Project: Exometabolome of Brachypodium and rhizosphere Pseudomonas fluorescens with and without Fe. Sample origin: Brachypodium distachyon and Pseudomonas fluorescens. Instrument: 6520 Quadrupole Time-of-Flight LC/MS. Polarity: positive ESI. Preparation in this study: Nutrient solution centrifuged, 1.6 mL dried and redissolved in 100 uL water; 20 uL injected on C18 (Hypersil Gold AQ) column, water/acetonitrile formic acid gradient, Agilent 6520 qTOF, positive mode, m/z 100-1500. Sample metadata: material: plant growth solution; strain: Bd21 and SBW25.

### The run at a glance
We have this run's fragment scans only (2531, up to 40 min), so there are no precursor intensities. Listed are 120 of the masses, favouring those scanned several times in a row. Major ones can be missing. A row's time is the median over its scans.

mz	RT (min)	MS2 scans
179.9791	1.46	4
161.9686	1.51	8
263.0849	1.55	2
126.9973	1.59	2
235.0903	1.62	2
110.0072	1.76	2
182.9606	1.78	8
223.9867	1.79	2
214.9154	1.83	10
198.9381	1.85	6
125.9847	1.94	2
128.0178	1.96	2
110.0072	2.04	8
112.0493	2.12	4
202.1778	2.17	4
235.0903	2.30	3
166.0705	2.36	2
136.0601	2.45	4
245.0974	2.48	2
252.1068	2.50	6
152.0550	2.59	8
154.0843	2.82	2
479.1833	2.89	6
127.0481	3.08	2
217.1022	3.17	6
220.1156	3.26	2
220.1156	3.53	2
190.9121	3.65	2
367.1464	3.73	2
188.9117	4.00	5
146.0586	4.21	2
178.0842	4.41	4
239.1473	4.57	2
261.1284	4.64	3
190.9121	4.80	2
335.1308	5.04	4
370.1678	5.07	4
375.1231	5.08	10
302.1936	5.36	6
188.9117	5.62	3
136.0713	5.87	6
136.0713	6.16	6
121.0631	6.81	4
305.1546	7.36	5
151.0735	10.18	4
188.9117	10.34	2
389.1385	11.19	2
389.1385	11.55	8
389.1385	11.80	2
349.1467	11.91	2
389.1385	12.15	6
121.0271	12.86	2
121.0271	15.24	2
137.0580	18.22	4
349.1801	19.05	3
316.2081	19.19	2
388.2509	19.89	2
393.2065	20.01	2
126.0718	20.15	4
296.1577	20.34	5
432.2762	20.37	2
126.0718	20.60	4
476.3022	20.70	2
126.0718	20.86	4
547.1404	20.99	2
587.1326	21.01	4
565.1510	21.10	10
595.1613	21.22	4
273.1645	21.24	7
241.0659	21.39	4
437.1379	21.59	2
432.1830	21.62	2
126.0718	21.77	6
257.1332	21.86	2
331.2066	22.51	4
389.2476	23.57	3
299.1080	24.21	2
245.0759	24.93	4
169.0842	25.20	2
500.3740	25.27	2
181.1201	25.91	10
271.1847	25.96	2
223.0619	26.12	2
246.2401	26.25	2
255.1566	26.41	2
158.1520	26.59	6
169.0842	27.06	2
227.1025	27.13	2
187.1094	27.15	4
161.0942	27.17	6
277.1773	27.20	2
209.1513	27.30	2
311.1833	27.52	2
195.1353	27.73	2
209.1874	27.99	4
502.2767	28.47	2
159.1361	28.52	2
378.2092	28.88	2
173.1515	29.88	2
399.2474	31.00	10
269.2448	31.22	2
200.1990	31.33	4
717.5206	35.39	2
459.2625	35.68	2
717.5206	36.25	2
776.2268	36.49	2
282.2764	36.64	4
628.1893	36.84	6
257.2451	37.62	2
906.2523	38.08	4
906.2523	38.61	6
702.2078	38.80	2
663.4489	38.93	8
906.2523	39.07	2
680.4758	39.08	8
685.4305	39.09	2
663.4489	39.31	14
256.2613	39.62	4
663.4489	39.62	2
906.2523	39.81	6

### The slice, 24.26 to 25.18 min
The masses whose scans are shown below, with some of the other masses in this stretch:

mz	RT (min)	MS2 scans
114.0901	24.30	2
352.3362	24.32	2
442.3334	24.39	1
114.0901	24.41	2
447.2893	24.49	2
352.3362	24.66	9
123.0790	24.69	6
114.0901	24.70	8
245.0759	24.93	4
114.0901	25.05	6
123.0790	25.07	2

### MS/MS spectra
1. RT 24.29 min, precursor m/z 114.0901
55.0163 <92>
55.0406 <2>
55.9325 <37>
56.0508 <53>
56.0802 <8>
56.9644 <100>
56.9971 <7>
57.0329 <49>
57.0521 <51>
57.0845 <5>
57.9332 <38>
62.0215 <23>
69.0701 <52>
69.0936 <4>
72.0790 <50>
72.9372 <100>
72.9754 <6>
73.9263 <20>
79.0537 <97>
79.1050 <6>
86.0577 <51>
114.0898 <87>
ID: Ion formula probably C6H12NO+. Much of the strong signal is not assigned to this ion.

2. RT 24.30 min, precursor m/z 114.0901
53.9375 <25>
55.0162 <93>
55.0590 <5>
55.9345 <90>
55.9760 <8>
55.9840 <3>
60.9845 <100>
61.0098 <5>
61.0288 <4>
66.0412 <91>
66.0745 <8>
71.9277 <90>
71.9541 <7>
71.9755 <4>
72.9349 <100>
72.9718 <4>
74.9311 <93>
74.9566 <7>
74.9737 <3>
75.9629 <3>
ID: Ion formula C6H12NO+; adduct and structure open. A better scan would help confirm this. Much of the strong signal is not assigned to this ion.

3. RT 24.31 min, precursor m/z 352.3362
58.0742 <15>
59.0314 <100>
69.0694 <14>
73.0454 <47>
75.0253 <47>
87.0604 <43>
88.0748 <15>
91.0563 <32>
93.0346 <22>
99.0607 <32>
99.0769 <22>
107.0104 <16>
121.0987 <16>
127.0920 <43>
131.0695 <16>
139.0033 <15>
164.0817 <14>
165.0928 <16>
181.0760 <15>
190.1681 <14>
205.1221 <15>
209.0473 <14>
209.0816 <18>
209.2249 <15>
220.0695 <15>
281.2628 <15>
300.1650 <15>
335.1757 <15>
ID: Fragments with one fitting formula: 131.0695 C6H11O3+, 88.0748 C4H10NO+, 69.0694 C5H9+.

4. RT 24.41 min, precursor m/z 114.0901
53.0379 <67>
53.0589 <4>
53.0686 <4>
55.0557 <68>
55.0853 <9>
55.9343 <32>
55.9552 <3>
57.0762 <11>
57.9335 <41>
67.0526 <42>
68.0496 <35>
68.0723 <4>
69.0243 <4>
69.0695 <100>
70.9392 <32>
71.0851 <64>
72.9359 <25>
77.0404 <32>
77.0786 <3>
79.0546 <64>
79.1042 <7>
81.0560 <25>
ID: C6H12NO+; most likely C6H11NO as [M+H]+. No structure assigned.
Fragment ions:
79.0546 C6H7+ (H2O + NH3 lost)
71.0851 C5H11+ (HNCO lost)
69.0695 C5H9+ (CH3NO lost)
68.0496 C4H6N+ (C2H6O lost)
67.0526 C5H7+ (CH5NO lost)
53.0379 C4H5+ (C2H7NO lost)
Chance of each structure:
Caprolactam, OC1=NCCCCC1 as [M+H]+ (0.11)
Leucine, CC(C)CC(N)C(=O)O as [M+H-H2O]+ (0.04)
Cyclohexanone oxime, ON=C1CCCCC1 as [M+H]+ (0.03)
not listed (0.82)

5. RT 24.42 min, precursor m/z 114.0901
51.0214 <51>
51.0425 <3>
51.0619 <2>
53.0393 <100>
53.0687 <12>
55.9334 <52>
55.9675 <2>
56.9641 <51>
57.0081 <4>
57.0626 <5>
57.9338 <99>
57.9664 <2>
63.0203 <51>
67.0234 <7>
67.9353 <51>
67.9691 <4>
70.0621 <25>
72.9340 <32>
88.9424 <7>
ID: Ion formula probably C6H12NO+. Much of the strong signal is not assigned to this ion.

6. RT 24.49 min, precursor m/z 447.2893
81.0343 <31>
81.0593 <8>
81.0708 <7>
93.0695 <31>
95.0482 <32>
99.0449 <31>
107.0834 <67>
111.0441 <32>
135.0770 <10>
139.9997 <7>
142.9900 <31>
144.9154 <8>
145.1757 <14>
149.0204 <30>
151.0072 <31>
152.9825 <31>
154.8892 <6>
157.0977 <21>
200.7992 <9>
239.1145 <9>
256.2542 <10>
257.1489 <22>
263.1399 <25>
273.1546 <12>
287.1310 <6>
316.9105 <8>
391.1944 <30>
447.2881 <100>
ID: Ion formula probably C21H44NaO8+. This ion alone may not settle the call.

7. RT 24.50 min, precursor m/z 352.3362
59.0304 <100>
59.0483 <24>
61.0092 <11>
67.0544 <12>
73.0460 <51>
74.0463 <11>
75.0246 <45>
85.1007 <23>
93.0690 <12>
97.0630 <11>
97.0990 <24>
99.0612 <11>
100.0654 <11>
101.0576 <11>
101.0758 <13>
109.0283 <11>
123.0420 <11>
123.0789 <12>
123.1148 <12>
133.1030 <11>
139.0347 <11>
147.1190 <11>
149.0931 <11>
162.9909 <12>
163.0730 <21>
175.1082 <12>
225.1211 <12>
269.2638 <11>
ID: Fragments with one fitting formula: 109.0283 C6H5O2+, 93.0690 C7H9+, 85.1007 C6H13+, 67.0544 C5H7+, 59.0483 C3H7O+.

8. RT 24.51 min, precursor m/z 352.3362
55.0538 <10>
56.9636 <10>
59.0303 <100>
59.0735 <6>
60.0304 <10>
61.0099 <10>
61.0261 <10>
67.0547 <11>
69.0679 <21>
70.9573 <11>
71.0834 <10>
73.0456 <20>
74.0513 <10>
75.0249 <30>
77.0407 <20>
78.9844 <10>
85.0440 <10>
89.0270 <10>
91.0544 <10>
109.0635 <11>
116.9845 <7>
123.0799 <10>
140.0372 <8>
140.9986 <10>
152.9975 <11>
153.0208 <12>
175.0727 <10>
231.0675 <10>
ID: Fragments with one fitting formula: 123.0799 C8H11O+, 91.0544 C7H7+, 67.0547 C5H7+, 55.0538 C4H7+.

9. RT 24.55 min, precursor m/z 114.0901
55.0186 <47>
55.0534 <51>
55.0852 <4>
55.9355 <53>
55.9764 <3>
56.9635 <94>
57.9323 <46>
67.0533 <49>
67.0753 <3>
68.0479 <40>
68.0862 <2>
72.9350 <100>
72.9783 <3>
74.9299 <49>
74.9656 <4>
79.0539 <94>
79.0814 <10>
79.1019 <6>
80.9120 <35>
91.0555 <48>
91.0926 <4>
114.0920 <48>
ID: Ion formula C6H12NO+; adduct and structure open. A better scan would help confirm this. Much of the strong signal is not assigned to this ion.

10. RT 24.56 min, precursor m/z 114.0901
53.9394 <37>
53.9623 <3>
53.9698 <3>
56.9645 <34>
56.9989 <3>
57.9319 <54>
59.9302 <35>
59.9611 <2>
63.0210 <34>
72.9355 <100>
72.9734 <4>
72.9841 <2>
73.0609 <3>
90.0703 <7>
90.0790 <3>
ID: Ion formula probably C6H12NO+. Much of the strong signal is not assigned to this ion.

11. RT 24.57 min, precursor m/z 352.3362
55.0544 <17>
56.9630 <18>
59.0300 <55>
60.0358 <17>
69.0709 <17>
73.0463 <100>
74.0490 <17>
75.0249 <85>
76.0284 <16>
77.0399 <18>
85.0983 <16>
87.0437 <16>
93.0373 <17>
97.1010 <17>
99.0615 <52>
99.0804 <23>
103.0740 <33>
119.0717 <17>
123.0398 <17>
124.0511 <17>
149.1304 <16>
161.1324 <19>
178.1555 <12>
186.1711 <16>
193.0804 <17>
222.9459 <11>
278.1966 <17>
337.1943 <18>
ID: Fragments with one fitting formula: 149.1304 C11H17+, 99.0804 C6H11O+, 97.1010 C7H13+, 87.0437 C4H7O2+, 55.0544 C4H7+.

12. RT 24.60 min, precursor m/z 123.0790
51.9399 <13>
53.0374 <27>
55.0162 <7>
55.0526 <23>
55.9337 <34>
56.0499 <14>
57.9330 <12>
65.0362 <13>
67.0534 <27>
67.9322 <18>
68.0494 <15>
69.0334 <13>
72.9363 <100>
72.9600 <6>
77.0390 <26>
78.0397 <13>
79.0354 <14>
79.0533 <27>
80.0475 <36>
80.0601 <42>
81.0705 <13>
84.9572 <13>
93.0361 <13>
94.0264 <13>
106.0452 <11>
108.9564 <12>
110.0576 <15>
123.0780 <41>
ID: Ion formula probably C8H11O+. Much of the strong signal is not assigned to this ion.

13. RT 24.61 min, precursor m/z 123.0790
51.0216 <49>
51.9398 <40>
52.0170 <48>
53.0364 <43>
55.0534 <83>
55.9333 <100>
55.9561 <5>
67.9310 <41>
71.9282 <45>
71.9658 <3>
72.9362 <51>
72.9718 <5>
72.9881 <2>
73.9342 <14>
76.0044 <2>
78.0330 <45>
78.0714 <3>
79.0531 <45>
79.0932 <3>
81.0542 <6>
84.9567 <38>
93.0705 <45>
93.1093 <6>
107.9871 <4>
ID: Ion formula probably C8H11O+. A better scan would help confirm this. Much of the strong signal is not assigned to this ion.

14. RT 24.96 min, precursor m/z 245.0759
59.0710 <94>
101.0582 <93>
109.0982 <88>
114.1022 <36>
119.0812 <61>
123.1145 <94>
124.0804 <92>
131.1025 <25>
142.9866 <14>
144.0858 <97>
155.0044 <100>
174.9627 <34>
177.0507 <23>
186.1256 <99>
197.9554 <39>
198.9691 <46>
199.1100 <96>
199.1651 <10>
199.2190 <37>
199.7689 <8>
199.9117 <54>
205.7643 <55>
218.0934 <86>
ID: Ion formula probably C12H14NaO4+. A better scan would help confirm this. Much of the strong signal is not assigned to this ion.

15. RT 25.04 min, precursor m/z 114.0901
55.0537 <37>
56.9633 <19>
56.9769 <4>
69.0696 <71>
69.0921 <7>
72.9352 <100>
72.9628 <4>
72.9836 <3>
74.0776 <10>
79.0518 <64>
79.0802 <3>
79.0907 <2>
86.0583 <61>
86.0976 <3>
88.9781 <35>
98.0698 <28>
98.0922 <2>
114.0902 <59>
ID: C6H12NO+; most likely C6H11NO as [M+H]+. No structure assigned.

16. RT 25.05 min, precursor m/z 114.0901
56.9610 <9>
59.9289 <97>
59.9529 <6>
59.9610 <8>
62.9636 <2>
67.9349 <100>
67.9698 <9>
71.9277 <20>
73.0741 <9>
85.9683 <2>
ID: Ion formula C6H12NO+; adduct and structure open. A better scan would help confirm this. Much of the strong signal is not assigned to this ion.

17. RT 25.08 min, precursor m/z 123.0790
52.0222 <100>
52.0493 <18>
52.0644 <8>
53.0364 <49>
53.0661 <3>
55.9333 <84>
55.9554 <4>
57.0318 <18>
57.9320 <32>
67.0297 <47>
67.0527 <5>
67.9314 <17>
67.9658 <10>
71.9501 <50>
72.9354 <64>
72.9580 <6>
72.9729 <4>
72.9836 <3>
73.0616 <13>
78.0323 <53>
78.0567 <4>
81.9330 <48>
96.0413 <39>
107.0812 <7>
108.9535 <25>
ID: Ion formula probably C8H11O+. A better scan would help confirm this. Much of the strong signal is not assigned to this ion.

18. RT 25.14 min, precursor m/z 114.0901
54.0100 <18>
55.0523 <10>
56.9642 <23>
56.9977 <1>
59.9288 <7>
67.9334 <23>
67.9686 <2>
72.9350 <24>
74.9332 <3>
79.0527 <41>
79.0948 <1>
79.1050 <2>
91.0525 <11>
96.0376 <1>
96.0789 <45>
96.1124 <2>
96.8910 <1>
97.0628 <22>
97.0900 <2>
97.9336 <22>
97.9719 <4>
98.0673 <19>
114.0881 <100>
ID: Precursor loses NH3 to 97.0628, H2O to 96.0789, H2O + NH3 to 79.0527.

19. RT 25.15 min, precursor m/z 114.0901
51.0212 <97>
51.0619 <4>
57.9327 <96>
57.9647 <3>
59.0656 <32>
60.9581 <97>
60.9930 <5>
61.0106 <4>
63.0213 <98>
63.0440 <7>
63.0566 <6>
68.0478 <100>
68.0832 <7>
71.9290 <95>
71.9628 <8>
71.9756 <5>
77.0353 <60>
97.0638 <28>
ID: Ion formula probably C6H12NO+. Much of the strong signal is not assigned to this ion.

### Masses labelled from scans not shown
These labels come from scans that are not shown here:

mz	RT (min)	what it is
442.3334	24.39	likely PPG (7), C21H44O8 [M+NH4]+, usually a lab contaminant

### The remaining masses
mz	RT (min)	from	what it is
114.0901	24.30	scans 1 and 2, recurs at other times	tentatively C6H12NO+ (the spectrum may be mixed) (perhaps background, or a peak's tail)
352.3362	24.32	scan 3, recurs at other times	not assigned (perhaps background, or a peak's tail)
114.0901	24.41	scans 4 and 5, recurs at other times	probably C6H11NO [M+H]+ (perhaps background, or a peak's tail)
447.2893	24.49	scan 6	tentatively C21H44NaO8+
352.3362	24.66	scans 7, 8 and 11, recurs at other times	not assigned (perhaps background, or a peak's tail)
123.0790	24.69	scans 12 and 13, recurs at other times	tentatively C8H11O+ (the spectrum may be mixed) (perhaps background, or a peak's tail)
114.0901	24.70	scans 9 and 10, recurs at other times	probably C6H12NO+ (the spectrum may be mixed) (perhaps background, or a peak's tail)
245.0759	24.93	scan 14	tentatively C12H14NaO4+ (the spectrum may be mixed)
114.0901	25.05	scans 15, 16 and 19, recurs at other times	probably C6H11NO [M+H]+ (perhaps background, or a peak's tail)
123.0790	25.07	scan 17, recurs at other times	tentatively C8H11O+ (the spectrum may be mixed) (perhaps background, or a peak's tail)